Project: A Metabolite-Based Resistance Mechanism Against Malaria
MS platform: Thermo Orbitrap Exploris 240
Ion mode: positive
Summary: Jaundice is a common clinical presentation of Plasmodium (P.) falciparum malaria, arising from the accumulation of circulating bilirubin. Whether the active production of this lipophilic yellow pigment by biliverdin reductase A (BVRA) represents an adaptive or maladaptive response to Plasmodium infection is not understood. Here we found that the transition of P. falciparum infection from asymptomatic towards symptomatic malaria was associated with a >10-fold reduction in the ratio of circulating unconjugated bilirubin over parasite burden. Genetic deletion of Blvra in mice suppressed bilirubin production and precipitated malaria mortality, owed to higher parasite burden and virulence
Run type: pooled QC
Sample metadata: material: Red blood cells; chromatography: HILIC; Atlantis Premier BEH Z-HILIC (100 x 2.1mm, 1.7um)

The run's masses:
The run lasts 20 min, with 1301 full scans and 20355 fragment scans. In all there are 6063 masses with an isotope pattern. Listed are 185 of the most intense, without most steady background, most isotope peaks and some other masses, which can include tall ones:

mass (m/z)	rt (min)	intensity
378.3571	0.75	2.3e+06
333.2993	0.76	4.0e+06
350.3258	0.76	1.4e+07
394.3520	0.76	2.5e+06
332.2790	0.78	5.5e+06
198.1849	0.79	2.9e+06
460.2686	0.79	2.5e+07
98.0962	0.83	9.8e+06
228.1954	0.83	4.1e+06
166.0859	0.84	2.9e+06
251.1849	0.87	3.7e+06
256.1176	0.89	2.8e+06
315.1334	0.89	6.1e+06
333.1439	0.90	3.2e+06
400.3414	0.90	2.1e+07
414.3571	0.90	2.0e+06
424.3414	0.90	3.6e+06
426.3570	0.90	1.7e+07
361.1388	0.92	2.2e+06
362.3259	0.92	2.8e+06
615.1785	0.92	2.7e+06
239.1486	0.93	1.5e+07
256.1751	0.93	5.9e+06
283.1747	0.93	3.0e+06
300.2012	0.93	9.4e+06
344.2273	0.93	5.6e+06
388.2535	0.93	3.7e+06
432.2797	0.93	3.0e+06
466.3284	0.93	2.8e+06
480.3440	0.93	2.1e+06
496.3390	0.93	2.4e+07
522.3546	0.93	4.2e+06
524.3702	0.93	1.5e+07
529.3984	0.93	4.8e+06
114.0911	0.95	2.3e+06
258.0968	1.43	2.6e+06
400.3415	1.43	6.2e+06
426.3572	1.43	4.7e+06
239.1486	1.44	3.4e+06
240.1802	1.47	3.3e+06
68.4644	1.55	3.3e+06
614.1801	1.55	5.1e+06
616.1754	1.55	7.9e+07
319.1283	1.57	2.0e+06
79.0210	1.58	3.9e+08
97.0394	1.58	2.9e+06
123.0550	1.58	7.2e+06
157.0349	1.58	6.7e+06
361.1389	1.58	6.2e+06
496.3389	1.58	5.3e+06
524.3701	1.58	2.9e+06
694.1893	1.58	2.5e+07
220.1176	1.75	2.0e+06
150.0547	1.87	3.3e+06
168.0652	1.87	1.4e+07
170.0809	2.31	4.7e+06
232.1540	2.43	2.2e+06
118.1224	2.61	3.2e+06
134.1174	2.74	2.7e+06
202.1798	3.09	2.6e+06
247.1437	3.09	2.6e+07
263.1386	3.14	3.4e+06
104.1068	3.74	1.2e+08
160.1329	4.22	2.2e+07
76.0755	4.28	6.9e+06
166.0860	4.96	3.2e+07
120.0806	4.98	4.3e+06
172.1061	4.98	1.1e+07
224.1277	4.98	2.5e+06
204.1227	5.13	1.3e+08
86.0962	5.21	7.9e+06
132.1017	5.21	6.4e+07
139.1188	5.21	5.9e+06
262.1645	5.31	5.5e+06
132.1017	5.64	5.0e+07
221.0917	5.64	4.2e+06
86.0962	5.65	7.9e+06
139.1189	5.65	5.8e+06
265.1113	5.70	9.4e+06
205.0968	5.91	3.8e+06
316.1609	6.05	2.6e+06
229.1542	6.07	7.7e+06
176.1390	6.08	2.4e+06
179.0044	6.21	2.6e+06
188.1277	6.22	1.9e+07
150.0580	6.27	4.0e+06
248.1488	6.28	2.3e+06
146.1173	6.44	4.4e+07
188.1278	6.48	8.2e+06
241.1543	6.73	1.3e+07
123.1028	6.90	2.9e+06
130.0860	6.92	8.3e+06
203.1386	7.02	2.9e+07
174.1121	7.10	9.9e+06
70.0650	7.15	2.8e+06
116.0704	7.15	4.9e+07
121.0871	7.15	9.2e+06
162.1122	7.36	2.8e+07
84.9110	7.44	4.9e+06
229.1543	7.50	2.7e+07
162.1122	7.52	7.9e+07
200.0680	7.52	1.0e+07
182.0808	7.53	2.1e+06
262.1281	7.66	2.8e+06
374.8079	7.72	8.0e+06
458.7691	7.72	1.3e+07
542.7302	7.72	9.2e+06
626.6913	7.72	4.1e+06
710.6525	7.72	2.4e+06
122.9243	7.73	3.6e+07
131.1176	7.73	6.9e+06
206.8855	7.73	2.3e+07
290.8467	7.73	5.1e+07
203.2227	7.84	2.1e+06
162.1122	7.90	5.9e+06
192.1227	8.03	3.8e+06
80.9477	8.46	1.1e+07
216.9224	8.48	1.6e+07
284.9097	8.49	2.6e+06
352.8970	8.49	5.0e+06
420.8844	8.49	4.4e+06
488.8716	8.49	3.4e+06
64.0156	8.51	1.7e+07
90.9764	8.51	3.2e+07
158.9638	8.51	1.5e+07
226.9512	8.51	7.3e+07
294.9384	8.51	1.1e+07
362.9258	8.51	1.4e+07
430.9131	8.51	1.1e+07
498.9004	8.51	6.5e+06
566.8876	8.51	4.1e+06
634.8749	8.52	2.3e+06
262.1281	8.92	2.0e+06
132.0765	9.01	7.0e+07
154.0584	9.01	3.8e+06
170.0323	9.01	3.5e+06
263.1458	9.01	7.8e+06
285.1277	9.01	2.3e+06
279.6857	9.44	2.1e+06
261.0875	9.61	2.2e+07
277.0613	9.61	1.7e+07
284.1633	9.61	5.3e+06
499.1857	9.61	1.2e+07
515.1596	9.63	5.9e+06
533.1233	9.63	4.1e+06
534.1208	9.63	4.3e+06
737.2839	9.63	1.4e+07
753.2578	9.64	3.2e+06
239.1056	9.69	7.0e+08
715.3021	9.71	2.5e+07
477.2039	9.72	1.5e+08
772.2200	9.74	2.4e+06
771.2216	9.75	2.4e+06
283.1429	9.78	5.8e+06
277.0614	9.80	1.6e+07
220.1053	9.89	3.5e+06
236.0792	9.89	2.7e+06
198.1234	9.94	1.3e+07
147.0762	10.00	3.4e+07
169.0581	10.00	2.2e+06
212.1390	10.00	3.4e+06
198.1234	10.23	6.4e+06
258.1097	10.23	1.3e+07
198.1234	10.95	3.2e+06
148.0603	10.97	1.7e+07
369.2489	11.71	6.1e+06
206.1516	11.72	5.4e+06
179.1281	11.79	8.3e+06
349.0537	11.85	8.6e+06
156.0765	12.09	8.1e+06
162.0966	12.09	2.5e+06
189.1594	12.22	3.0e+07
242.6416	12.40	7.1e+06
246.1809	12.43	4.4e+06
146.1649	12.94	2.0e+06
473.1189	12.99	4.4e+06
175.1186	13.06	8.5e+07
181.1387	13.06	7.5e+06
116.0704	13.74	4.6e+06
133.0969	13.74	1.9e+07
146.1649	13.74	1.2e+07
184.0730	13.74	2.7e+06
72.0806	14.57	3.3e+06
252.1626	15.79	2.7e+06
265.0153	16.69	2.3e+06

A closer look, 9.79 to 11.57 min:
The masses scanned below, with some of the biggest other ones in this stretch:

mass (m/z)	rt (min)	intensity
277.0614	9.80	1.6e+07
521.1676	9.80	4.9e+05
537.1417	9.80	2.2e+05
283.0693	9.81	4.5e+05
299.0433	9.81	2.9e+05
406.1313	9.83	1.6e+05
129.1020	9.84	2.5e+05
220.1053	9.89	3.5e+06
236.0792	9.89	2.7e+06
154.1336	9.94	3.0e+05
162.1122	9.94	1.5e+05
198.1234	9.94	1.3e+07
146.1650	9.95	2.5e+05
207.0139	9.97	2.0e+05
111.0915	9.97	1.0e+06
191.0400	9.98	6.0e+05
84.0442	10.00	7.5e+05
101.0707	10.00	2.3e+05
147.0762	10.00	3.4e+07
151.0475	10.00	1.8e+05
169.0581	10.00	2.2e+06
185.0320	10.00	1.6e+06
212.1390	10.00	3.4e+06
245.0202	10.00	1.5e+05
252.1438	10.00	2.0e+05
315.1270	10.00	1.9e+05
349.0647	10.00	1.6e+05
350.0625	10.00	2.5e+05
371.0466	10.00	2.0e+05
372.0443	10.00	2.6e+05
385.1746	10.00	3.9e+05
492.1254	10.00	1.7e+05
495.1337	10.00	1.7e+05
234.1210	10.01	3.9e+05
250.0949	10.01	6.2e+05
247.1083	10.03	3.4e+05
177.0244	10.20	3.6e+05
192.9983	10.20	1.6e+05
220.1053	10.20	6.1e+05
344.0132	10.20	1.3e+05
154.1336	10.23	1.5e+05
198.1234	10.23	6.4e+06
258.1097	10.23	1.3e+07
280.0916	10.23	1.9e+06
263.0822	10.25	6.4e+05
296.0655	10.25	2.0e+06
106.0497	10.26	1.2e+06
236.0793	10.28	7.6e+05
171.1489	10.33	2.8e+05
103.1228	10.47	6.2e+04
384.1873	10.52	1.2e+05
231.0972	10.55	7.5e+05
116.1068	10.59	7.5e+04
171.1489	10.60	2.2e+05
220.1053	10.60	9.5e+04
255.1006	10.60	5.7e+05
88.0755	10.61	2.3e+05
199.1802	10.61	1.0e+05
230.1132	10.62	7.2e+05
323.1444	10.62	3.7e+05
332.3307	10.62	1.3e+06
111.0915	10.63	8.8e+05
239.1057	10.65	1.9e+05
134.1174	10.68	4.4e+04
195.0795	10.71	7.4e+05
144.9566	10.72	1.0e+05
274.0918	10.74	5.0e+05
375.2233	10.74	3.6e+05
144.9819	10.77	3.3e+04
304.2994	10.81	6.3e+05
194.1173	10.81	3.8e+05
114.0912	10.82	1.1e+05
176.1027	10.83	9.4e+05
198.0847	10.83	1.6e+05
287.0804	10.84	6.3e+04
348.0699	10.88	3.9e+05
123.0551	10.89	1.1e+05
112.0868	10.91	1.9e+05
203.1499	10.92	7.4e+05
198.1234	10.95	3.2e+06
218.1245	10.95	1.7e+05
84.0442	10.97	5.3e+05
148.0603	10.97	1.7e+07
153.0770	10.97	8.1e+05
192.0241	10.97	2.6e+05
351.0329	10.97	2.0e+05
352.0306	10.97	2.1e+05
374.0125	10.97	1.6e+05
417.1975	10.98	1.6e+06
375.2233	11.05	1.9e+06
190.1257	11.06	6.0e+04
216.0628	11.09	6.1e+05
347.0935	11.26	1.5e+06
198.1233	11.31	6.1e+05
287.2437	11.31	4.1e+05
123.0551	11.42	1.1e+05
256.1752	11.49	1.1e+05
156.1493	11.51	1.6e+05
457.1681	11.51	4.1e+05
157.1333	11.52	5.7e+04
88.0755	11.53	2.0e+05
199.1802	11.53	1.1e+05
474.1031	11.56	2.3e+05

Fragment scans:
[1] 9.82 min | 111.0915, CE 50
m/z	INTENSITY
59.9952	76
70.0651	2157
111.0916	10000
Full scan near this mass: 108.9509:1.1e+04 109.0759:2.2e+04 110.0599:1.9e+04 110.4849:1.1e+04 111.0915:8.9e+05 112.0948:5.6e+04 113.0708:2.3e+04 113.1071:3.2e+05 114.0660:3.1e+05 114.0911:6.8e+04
Composition C6H11N2+; not identified further.
Peak assignments: m/z 70.0651 C4H8N+ (C2H3N lost) | m/z 111.0916 precursor

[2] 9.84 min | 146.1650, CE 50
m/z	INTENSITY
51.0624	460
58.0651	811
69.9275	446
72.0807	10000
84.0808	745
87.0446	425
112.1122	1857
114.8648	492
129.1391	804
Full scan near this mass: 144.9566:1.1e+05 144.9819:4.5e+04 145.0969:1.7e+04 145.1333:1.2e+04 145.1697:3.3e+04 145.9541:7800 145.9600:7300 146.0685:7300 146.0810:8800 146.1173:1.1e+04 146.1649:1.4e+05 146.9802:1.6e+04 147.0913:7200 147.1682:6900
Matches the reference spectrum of spermidine. Formula C7H19N3, ion [M+H]+, structure NCCCCNCCCN. Regioisomers cannot be ruled out by MS2. Compound class: Organic nitrogen compounds / Organonitrogen compounds.
Peak assignments: m/z 58.0651 C3H8N+ (C4H12N2 lost) | m/z 72.0807 C4H10N+ (piece *CCCCN) | m/z 129.1391 C7H17N2+ (NH3 lost)

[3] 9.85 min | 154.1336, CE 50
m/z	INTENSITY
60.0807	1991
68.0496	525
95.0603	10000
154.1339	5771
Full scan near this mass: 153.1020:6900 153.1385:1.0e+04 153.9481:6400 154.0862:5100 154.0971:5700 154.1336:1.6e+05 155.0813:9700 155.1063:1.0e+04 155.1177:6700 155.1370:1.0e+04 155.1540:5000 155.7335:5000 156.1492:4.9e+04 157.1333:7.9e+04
Composition C8H16N3+; not identified further. Possibly formed in the source.
Peak assignments: m/z 60.0807 C3H10N+ (C5H6N2 lost) | m/z 68.0496 C4H6N+ (C4H10N2 lost) | m/z 95.0603 C5H7N2+ (C3H9N lost) | m/z 154.1339 precursor

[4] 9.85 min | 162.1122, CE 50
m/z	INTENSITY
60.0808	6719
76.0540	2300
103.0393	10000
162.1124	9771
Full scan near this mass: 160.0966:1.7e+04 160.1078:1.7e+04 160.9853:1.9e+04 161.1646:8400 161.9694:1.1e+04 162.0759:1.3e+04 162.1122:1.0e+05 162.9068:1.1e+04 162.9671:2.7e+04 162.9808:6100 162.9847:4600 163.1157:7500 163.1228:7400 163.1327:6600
Composition C7H16NO3+; not identified further.
Peak assignments: m/z 60.0808 C3H10N+ (C4H6O3 lost) | m/z 103.0393 C4H7O3+ (C3H9N lost) | m/z 162.1124 precursor

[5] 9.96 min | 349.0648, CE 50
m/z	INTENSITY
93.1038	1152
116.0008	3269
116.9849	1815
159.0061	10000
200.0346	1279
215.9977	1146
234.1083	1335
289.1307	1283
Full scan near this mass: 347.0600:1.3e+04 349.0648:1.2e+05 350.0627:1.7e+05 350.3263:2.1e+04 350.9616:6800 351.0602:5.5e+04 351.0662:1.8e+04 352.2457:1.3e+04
No annotation.

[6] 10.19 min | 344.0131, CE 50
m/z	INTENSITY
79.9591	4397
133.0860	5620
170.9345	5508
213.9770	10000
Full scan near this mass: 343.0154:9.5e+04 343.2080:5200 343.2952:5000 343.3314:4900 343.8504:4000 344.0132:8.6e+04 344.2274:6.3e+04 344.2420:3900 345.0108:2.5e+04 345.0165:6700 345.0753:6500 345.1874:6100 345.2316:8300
Reads as inorganic or metal-containing ion.

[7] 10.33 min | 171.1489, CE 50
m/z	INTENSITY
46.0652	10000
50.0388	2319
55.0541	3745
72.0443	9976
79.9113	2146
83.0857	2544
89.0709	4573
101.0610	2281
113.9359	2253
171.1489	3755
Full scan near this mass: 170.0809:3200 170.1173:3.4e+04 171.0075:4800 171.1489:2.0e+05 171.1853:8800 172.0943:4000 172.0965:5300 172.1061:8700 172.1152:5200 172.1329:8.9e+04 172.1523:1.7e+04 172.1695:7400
Likely 3-Cyclohexyl-1,1-dimethylurea, CN(C)C(=O)NC1CCCCC1 (C9H18N2O, [M+H]+). Likely class: Organic carbonic acids and derivatives.
Peak assignments: m/z 46.0652 C2H8N+ (C7H11NO lost) | m/z 55.0541 C4H7+ (C5H12N2O lost) | m/z 72.0443 C3H6NO+ (C6H13N lost) | m/z 83.0857 C6H11+ (piece *C1CCCCC1) | m/z 89.0709 C3H9N2O+ (C6H10 lost) | m/z 171.1489 precursor
Structure candidates for C9H18N2O [M+H]+, most likely first: 3-Cyclohexyl-1,1-dimethylurea, CN(C)C(=O)NC1CCCCC1 (0.90) | something else (0.10)

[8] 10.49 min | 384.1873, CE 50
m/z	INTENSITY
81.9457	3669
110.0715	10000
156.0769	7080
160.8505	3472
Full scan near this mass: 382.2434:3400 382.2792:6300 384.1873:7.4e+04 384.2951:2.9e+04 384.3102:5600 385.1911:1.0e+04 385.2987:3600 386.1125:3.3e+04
Ion formula probably C16H26N5O6+.
Peak assignments: m/z 110.0715 C5H8N3+ | m/z 156.0769 C6H10N3O2+

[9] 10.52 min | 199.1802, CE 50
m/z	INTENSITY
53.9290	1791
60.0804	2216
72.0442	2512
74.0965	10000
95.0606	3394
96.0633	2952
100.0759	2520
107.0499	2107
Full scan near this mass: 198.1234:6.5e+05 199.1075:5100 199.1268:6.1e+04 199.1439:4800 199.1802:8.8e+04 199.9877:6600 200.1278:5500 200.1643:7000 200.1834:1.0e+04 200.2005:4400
C11H23N2O+; most likely C11H22N2O as [M+H]+. No structure assigned.
Peak assignments: m/z 60.0804 C3H10N+ (C8H13NO lost) | m/z 72.0442 C3H6NO+ (C8H17N lost) | m/z 74.0965 C4H12N+ (C7H11NO lost) | m/z 95.0606 C5H7N2+ | m/z 100.0759 C5H10NO+ (C6H13N lost) | m/z 107.0499 C7H7O+

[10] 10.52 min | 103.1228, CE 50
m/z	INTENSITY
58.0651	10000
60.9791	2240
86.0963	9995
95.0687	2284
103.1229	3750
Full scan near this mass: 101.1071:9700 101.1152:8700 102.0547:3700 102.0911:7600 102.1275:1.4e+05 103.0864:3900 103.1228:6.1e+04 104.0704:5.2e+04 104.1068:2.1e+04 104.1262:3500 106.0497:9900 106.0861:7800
C5H15N2+; most likely C5H14N2 as [M+H]+. No structure assigned. Likely class: Organonitrogen compounds.
Peak assignments: m/z 58.0651 C3H8N+ (C2H7N lost) | m/z 86.0963 C5H12N+ (NH3 lost) | m/z 103.1229 precursor
Structure candidates for C5H14N2 [M+H]+, most likely first: Dimethylaminopropylamine, CN(C)CCCN (0.35) | something else (0.65)

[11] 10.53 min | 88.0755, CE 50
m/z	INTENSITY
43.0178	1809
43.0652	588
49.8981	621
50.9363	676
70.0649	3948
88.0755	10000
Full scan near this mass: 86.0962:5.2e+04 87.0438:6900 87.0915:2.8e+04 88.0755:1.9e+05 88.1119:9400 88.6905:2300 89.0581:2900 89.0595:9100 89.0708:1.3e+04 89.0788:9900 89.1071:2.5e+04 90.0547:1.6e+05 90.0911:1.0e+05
Composition C4H10NO+; not identified further. Possibly formed in the source.
Peak assignments: m/z 43.0178 C2H3O+ (C2H7N lost) | m/z 70.0649 C4H8N+ (H2O lost) | m/z 88.0755 precursor

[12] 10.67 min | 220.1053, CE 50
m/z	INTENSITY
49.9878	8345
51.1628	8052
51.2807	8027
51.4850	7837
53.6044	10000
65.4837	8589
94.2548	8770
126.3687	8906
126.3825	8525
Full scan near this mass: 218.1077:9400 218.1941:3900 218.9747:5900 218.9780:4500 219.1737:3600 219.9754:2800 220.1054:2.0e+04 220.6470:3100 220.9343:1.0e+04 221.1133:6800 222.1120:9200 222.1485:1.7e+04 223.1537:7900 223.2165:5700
Composition C9H15N3NaO2+; not identified further. This scan alone may not settle the call. Some main peaks are unassigned, so the spectrum may be mixed.

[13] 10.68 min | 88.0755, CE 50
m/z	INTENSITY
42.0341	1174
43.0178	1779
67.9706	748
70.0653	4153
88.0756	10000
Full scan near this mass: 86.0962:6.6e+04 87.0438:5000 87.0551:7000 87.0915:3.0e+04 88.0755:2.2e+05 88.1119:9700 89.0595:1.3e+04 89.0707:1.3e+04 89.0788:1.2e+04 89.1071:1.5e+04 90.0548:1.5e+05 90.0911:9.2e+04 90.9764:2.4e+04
Composition C4H10NO+; not identified further. Possibly formed in the source.
Peak assignments: m/z 42.0341 C2H4N+ (C2H6O lost) | m/z 43.0178 C2H3O+ (C2H7N lost) | m/z 70.0653 C4H8N+ (H2O lost) | m/z 88.0756 precursor

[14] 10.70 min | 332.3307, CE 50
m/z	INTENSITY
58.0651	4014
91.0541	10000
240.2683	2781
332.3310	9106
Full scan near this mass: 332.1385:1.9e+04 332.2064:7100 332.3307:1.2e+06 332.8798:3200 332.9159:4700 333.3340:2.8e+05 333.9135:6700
Benzyl-dimethyl-tetradecylammonium, CCCCCCCCCCCCCC[N+](C)(C)Cc1ccccc1 or a close isomer (C23H42N, [M]+). Likely class: Benzene and substituted derivatives.
Peak assignments: m/z 58.0651 C3H8N+ | m/z 91.0541 C7H7+ | m/z 240.2683 C16H34N+ (C7H8 lost) | m/z 332.3310 precursor

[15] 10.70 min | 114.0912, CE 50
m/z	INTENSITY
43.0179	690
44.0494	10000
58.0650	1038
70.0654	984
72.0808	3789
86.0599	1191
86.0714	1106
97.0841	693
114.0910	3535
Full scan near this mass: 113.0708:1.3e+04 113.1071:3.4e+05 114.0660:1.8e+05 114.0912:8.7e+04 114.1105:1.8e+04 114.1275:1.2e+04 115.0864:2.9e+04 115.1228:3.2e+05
Composition C6H12NO+; not identified further.
Peak assignments: m/z 43.0179 C2H3O+ (C4H9N lost) | m/z 44.0494 C2H6N+ (C4H6O lost) | m/z 58.0650 C3H8N+ (C3H4O lost) | m/z 70.0654 C4H8N+ (C2H4O lost) | m/z 72.0808 C4H10N+ (C2H2O lost) | m/z 86.0599 C4H8NO+ (C2H4 lost) | m/z 114.0910 precursor

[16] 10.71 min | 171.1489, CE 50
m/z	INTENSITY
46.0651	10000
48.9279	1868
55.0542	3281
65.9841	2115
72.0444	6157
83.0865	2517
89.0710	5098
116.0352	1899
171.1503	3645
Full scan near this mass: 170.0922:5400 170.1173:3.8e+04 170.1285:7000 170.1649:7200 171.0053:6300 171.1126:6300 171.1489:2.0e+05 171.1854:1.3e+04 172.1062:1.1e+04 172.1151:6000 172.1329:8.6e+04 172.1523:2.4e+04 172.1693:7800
3-Cyclohexyl-1,1-dimethylurea, CN(C)C(=O)NC1CCCCC1; C9H18N2O, [M+H]+. No standard was run. Likely class: Organic carbonic acids and derivatives.
Peak assignments: m/z 46.0651 C2H8N+ (C7H11NO lost) | m/z 55.0542 C4H7+ (C5H12N2O lost) | m/z 72.0444 C3H6NO+ (C6H13N lost) | m/z 89.0710 C3H9N2O+ (C6H10 lost) | m/z 171.1503 precursor
Structure candidates for C9H18N2O [M+H]+, most likely first: 3-Cyclohexyl-1,1-dimethylurea, CN(C)C(=O)NC1CCCCC1 (0.91) | something else (0.09)

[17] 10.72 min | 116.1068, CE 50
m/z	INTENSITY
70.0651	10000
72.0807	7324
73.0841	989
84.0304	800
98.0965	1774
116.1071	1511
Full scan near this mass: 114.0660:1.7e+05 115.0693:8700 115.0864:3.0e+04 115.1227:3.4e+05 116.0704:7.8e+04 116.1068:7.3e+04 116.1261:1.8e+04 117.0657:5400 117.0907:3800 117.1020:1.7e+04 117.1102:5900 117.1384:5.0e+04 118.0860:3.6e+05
Composition C6H14NO+; not identified further.
Peak assignments: m/z 70.0651 C4H8N+ (C2H6O lost) | m/z 72.0807 C4H10N+ (C2H4O lost) | m/z 98.0965 C6H12N+ (H2O lost) | m/z 116.1071 precursor

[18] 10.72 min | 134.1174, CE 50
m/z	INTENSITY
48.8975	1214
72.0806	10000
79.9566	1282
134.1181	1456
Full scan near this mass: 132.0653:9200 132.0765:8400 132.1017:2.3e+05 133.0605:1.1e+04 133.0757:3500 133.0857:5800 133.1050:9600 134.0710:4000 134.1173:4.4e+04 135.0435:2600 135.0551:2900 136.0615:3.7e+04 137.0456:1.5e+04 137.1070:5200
C6H16NO2+; most likely C6H15NO2 as [M+H]+. No structure assigned.
Peak assignments: m/z 72.0806 C4H10N+ (C2H6O2 lost) | m/z 134.1181 precursor
Structure candidates for C6H15NO2 [M+H]+, most likely first: 2-(2-(Dimethylamino)ethoxy)ethanol, CN(C)CCOCCO (0.15) | something else (0.85)

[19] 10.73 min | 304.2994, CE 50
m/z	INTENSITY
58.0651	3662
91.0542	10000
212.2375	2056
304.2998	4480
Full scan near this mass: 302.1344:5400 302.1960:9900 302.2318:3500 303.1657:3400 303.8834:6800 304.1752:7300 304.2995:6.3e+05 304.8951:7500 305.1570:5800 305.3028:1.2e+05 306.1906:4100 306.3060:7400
Benzododecinium, CCCCCCCCCCCC[N+](C)(C)Cc1ccccc1 or a close isomer (C21H38N, [M]+). Likely class: Benzene and substituted derivatives.
Peak assignments: m/z 58.0651 C3H8N+ | m/z 91.0542 C7H7+ | m/z 212.2375 C14H30N+ (C7H8 lost) | m/z 304.2998 precursor

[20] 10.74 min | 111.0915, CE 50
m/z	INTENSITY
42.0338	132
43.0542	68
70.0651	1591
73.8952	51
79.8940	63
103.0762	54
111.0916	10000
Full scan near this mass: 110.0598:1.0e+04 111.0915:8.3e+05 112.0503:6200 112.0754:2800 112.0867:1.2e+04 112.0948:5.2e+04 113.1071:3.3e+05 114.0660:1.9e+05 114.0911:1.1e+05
Composition C6H11N2+; not identified further.
Peak assignments: m/z 42.0338 C2H4N+ (C4H7N lost) | m/z 43.0542 C3H7+ (C3H4N2 lost) | m/z 70.0651 C4H8N+ (C2H3N lost) | m/z 111.0916 precursor

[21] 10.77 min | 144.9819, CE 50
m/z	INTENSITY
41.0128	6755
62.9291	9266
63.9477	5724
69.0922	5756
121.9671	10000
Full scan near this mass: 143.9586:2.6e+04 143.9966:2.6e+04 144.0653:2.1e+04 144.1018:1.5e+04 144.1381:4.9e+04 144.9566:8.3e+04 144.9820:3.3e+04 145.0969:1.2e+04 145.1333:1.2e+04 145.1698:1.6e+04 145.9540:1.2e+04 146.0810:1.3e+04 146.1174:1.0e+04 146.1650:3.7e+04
Reads as inorganic or metal-containing ion. The spectrum may be mixed.

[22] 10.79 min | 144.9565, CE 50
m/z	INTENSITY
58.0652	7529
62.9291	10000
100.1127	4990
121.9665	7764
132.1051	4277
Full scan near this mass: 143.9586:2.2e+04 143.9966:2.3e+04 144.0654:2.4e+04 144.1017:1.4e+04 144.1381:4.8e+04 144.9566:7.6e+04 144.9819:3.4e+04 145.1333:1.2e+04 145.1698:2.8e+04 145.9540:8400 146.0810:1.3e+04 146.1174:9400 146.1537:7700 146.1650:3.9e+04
Reads as inorganic or metal-containing ion. The spectrum may be mixed.

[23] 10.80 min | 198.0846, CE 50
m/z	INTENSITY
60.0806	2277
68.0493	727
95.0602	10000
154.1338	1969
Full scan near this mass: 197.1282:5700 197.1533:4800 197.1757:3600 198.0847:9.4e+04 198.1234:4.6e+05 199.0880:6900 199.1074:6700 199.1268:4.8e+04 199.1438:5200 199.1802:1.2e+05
Likely Citrulline, NC(=O)NCCCC(N)C(=O)O (C6H13N3O3, [M+Na]+). Likely class: Carboxylic acids and derivatives. This ion alone may not settle the call. The spectrum may be mixed.
Peak assignments: m/z 60.0806 C3H10N+ (C3H3N2NaO3 lost) | m/z 68.0493 C4H6N+ (C2H7N2NaO3 lost) | m/z 95.0602 C5H7N2+

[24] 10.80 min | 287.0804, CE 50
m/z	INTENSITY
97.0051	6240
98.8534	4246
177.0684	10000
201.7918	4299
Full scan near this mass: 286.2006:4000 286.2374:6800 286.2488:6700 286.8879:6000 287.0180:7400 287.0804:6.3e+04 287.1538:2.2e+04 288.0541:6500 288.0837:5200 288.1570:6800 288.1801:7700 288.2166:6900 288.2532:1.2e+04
Ion formula probably C9H21O6P2+.

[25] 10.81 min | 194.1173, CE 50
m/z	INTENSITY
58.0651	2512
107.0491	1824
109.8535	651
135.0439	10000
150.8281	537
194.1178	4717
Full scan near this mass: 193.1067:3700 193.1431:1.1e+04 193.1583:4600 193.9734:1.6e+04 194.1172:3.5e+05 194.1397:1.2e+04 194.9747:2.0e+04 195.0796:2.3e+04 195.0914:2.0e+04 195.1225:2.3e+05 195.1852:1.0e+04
Mass differences fit C3H9N to 135.0439.

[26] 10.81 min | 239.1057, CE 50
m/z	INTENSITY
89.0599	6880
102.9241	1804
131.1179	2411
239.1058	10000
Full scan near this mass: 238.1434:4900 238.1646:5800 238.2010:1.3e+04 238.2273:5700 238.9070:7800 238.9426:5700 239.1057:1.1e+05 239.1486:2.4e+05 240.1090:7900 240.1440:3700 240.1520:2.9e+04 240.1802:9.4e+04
Ion formula probably C8H19N2O4S+. The spectrum may be mixed.
Peak assignments: m/z 89.0599 C4H9O2+ (C4H10N2O2S lost) | m/z 131.1179 C6H15N2O+ (C2H4O3S lost) | m/z 239.1058 precursor
Structure candidates for C8H18N2O4S [M+H]+, most likely first: 4-(2-Hydroxyethyl)-1-piperazineethanesulfonic acid, O=S(=O)(O)CCN1CCN(CCO)CC1 (0.34) | something else (0.66)

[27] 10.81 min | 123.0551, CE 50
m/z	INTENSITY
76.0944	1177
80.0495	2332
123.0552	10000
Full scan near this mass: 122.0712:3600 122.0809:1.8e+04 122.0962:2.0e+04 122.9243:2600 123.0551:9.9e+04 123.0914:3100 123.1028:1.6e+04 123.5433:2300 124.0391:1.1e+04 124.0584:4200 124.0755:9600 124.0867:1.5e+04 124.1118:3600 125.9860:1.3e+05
C6H7N2O+; most likely C6H6N2O as [M+H]+. No structure assigned. This scan alone may not settle the call.
Peak assignments: m/z 80.0495 C5H6N+ (HNCO lost) | m/z 123.0552 precursor
Structure candidates for C6H6N2O [M+H]+, most likely first: Nicotinamide, NC(=O)c1cccnc1 (0.39) | Isonicotinamide, NC(=O)c1ccncc1 (0.07) | 4H-pyrrolo[1,2-e][1,2,5]oxadiazine, C1=NOc2cccn2C1 (0.05) | something else (0.49)

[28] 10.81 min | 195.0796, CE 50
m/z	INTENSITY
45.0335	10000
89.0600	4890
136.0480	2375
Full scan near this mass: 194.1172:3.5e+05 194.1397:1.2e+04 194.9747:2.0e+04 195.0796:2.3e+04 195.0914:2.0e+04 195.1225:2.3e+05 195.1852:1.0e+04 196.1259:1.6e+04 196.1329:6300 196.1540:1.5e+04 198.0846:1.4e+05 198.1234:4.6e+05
[M+H]+ of C6H14N2O3S; best candidate, uncertain: 2-piperazin-1-ylethanesulfonic acid, O=S(=O)(O)CCN1CCNCC1. This scan alone may not settle the call. The spectrum may be mixed.
Peak assignments: m/z 45.0335 C2H5O+ (C4H10N2O2S lost) | m/z 89.0600 C4H9O2+ (C2H6N2OS lost)
Structure candidates for C6H14N2O3S [M+H]+, most likely first: 2-piperazin-1-ylethanesulfonic acid, O=S(=O)(O)CCN1CCNCC1 (0.62) | something else (0.38)

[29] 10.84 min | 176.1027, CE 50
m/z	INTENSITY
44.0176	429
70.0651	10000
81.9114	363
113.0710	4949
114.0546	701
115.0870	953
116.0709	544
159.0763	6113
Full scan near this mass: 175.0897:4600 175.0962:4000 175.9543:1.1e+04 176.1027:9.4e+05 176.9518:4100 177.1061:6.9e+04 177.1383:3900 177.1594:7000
Appears at about the same time as scan 23, and together they fit one molecule, C6H13N3O3, as [M+Na]+ there and [M+H]+ here. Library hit: Citrulline; C6H13N3O3; [M+H]+; NC(=O)NCCCC(N)C(=O)O. Compound class: Organic acids and derivatives / Carboxylic acids and derivatives.
Peak assignments: m/z 70.0651 C4H8N+ (C2H6N2O3 lost) | m/z 113.0710 C5H9N2O+ (CH5NO2 lost) | m/z 114.0546 C5H8NO2+ (CH6N2O lost) | m/z 115.0870 C5H11N2O+ (CH3NO2 lost) | m/z 116.0709 C5H10NO2+ (piece *CCCC(N)C(=O)O) | m/z 159.0763 C6H11N2O3+ (NH3 lost)

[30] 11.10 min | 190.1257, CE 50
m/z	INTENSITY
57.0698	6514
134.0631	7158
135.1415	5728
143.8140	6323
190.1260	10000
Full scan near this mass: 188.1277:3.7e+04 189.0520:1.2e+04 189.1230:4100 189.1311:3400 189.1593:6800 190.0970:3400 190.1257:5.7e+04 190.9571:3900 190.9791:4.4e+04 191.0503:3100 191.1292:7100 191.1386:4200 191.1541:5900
Composition C9H20NOS+; not identified further.
Peak assignments: m/z 57.0698 C4H9+ (C5H11NOS lost) | m/z 134.0631 C5H12NOS+ (C4H8 lost) | m/z 190.1260 precursor

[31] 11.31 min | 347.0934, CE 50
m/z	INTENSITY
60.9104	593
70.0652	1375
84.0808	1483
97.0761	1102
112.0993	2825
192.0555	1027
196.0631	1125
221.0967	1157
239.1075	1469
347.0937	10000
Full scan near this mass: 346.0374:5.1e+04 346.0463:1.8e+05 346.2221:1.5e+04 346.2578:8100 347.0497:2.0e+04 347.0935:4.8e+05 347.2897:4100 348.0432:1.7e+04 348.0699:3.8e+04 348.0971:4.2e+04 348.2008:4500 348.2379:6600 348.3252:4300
C10H23N2O7S2+; most likely C10H22N2O7S2 as [M+H]+. No structure assigned. Likely class: Diazinanes.
Peak assignments: m/z 70.0652 C4H8N+ | m/z 84.0808 C5H10N+ | m/z 97.0761 C5H9N2+ | m/z 196.0631 C6H14NO4S+ (C4H9NO3S lost) | m/z 347.0937 precursor
Structure candidates for C10H22N2O7S2 [M+H]+, most likely first: O=S(=O)(O)CCOCCN1CCN(CCS(=O)(=O)O)CC1 (in silico) (0.21) | O=S(=O)(O)CCOS(=O)(=O)CCN1CCN(CCO)CC1 (0.05) | something else (0.74)

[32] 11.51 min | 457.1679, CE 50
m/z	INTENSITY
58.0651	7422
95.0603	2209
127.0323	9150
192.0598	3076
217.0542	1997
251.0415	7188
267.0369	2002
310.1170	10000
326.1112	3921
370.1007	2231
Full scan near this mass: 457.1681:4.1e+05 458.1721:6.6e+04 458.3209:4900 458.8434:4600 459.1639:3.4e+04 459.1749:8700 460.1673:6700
Unassigned.

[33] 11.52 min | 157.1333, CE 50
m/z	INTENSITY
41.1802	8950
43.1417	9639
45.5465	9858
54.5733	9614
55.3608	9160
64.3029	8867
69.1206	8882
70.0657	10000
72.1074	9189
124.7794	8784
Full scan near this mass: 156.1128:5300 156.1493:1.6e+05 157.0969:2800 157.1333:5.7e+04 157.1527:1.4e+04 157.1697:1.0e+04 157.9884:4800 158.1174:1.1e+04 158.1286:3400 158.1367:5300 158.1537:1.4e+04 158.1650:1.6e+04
Composition C8H17N2O+; not identified further. This scan alone may not settle the call. Some main peaks are unassigned, so the spectrum may be mixed.

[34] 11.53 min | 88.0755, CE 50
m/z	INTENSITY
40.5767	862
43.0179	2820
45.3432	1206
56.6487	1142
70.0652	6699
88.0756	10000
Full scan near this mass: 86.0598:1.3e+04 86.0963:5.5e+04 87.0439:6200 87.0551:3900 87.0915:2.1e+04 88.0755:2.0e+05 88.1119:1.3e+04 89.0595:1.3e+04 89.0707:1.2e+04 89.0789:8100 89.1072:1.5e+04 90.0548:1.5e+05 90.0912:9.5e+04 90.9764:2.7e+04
C4H10NO+; most likely C4H9NO as [M+H]+. No structure assigned.
Peak assignments: m/z 43.0179 C2H3O+ (C2H7N lost) | m/z 70.0652 C4H8N+ (H2O lost) | m/z 88.0756 precursor
Structure candidates for C4H9NO [M+H]+, most likely first: Dimethylacetamide, CC(=O)N(C)C (0.24) | 3-aminobutan-2-one, CC(=O)C(C)N (0.07) | pyrrolidin-3-ol, OC1CCNC1 (0.04) | 2-(1-Aziridinyl)ethanol, OCCN1CC1 (0.03) | something else (0.62)

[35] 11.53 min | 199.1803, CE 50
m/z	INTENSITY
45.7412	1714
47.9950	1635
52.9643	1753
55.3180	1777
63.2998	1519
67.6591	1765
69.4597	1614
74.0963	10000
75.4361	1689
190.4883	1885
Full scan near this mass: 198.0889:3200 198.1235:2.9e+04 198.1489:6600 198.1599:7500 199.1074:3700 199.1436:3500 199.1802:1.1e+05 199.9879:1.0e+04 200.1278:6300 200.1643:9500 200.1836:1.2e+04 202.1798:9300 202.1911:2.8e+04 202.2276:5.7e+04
Ion formula probably C11H23N2O+. Some main peaks are unassigned, so the spectrum may be mixed.

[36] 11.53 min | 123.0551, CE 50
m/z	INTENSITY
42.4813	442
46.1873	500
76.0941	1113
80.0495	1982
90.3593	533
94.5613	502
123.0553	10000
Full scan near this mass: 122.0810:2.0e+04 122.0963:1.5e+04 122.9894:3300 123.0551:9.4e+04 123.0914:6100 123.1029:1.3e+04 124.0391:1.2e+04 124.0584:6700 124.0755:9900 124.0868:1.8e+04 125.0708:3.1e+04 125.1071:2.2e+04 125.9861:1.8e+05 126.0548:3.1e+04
Composition C6H7N2O+; not identified further. This scan alone may not settle the call.

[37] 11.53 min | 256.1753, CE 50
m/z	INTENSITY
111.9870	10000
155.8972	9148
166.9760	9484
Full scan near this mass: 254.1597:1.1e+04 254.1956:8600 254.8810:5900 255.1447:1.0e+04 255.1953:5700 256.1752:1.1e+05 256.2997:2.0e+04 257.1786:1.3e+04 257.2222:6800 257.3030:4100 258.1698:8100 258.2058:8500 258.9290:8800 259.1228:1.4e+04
Ion formula probably C10H26NO6+. This ion alone may not settle the call. Some main peaks are unassigned, so the spectrum may be mixed.

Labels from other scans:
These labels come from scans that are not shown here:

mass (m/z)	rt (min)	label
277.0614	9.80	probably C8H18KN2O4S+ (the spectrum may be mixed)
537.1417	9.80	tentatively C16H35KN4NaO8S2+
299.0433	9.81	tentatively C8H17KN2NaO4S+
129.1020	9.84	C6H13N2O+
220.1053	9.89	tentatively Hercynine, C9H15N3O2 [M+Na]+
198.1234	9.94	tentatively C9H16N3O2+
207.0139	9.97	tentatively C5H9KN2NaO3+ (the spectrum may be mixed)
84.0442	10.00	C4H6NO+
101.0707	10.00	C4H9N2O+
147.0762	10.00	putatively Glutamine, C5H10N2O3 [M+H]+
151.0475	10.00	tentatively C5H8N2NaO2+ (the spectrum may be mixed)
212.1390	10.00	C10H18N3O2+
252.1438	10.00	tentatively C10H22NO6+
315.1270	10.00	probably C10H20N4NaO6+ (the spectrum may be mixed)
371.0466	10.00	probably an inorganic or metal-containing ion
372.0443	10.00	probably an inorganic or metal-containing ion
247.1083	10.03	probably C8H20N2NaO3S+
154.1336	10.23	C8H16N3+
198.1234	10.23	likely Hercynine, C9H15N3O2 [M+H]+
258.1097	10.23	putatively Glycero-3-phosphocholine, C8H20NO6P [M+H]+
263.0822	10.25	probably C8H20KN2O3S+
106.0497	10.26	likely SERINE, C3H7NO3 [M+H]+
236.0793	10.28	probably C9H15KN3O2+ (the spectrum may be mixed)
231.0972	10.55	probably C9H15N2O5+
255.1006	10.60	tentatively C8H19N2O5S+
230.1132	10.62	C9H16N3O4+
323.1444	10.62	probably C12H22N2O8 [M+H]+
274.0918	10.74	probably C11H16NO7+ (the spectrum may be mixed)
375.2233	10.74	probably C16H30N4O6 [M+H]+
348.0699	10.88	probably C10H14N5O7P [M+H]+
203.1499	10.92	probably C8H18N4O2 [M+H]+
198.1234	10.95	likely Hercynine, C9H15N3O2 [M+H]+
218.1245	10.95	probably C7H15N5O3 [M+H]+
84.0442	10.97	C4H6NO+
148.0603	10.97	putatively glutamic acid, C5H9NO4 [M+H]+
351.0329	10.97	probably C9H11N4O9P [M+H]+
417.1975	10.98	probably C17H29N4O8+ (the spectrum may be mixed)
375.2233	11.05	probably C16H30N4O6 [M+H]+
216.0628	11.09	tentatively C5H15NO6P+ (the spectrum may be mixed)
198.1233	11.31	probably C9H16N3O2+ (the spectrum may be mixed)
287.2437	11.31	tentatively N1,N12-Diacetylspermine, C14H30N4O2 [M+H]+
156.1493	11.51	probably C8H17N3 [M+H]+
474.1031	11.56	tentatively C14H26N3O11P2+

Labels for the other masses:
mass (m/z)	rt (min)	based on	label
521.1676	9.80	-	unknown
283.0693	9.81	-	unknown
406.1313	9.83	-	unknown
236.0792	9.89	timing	probably [M+K]+ of the molecule that gives 220.1053 (tentatively Hercynine)
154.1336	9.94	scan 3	C8H16N3+
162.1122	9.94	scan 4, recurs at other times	C7H16NO3+ (perhaps background, or a peak's tail)
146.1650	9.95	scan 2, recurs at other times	putatively spermidine, C7H19N3 [M+H]+ (perhaps background, or a peak's tail)
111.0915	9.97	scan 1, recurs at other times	C6H11N2+ (perhaps background, or a peak's tail)
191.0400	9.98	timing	probably [M+2Na-H]+ of the molecule that gives 147.0762 (putatively Glutamine)
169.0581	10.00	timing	probably [M+Na]+ of the molecule that gives 147.0762 (putatively Glutamine)
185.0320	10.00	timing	probably [M+K]+ of the molecule that gives 147.0762 (putatively Glutamine)
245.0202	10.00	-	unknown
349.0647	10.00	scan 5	unknown
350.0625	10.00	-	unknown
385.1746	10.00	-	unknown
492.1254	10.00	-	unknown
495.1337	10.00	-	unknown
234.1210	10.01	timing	probably [M+Na]+ of the molecule that gives 212.1390 (C10H17N3O2)
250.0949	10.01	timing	probably [M+K]+ of the molecule that gives 212.1390 (C10H17N3O2)
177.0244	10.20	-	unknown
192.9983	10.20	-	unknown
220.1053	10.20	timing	probably [M+Na]+ of the molecule that gives 198.1234 (likely Hercynine)
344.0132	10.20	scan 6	probably an inorganic or metal-containing ion
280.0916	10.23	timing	probably [M+Na]+ of the molecule that gives 258.1097 (putatively Glycero-3-phosphocholine)
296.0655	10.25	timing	probably [M+K]+ of the molecule that gives 258.1097 (putatively Glycero-3-phosphocholine)
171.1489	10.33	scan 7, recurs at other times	likely 3-Cyclohexyl-1,1-dimethylurea, C9H18N2O [M+H]+ (perhaps background, or a peak's tail)
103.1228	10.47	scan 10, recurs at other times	probably C5H14N2 [M+H]+ (perhaps background, or a peak's tail)
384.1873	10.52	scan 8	tentatively C16H26N5O6+
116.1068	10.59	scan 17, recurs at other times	C6H14NO+ (perhaps background, or a peak's tail)
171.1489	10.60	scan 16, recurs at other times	3-Cyclohexyl-1,1-dimethylurea, C9H18N2O [M+H]+ (perhaps background, or a peak's tail)
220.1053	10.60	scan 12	probably C9H15N3NaO2+ (the spectrum may be mixed)
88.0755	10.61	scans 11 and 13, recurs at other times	C4H10NO+ (perhaps background, or a peak's tail)
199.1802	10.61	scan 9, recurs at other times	probably C11H22N2O [M+H]+ (perhaps background, or a peak's tail)
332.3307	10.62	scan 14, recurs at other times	Benzyl-dimethyl-tetradecylammonium or an isomer, C23H42N [M]+, usually a lab contaminant (perhaps background, or a peak's tail)
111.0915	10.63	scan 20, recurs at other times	C6H11N2+ (perhaps background, or a peak's tail)
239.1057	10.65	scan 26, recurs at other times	tentatively C8H19N2O4S+ (the spectrum may be mixed) (perhaps background, or a peak's tail)
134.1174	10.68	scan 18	probably C6H15NO2 [M+H]+
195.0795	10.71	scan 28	tentatively 2-piperazin-1-ylethanesulfonic acid, C6H14N2O3S [M+H]+ (the spectrum may be mixed), usually a lab contaminant
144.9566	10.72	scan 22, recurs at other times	probably an inorganic or metal-containing ion (perhaps background, or a peak's tail)
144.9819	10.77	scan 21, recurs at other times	probably an inorganic or metal-containing ion (perhaps background, or a peak's tail)
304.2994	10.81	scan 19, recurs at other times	Benzododecinium or an isomer, C21H38N [M]+, usually a lab contaminant (perhaps background, or a peak's tail)
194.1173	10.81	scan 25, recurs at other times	unknown (perhaps background, or a peak's tail)
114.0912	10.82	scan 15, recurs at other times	C6H12NO+ (perhaps background, or a peak's tail)
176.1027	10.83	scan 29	putatively Citrulline, C6H13N3O3 [M+H]+
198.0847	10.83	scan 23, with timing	probably [M+Na]+ of the molecule that gives 176.1027 (putatively Citrulline)
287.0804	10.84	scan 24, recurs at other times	tentatively C9H21O6P2+ (perhaps background, or a peak's tail)
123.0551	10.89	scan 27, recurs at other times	probably C6H6N2O [M+H]+ (perhaps background, or a peak's tail)
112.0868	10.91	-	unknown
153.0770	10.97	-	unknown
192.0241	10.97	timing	probably [M+2Na-H]+ of the molecule that gives 148.0603 (putatively glutamic acid)
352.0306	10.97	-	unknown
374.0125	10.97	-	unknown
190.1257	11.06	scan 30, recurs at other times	C9H20NOS+ (perhaps background, or a peak's tail)
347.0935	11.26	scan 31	probably C10H22N2O7S2 [M+H]+
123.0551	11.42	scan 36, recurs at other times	probably C6H7N2O+ (perhaps background, or a peak's tail)
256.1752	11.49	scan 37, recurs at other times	tentatively C10H26NO6+ (the spectrum may be mixed) (perhaps background, or a peak's tail)
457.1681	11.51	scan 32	unknown
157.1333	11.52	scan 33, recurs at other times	probably C8H17N2O+ (the spectrum may be mixed) (perhaps background, or a peak's tail)
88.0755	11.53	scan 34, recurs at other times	probably C4H9NO [M+H]+ (perhaps background, or a peak's tail)
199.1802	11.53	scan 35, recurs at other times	tentatively C11H23N2O+ (the spectrum may be mixed) (perhaps background, or a peak's tail)

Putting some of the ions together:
- At 9.89 min, 2 masses probably come from one molecule, tentatively Hercynine (C9H15N3O2): 220.1053 [M+Na]+ and 236.0792 [M+K]+.
- At 10.00 min, 4 masses probably come from one molecule, putatively Glutamine (C5H10N2O3): 147.0762 [M+H]+, 169.0581 [M+Na]+, 185.0320 [M+K]+ and 191.0400 [M+2Na-H]+.
- At 10.00 min, 3 masses probably come from one molecule, C10H17N3O2: 212.1390 [M+H]+, 234.1210 [M+Na]+ and 250.0949 [M+K]+.
- At 10.23 min, 3 masses probably come from one molecule, putatively Glycero-3-phosphocholine (C8H20NO6P): 258.1097 [M+H]+, 280.0916 [M+Na]+ and 296.0655 [M+K]+.
- At 10.23 min, 2 masses probably come from one molecule, likely Hercynine (C9H15N3O2): 198.1234 [M+H]+ and 220.1053 [M+Na]+.
- At 10.83 min, 2 masses probably come from one molecule, putatively Citrulline (C6H13N3O3): 176.1027 [M+H]+ and 198.0847 [M+Na]+.
- At 10.97 min, 2 masses probably come from one molecule, putatively glutamic acid (C5H9NO4): 148.0603 [M+H]+ and 192.0241 [M+2Na-H]+.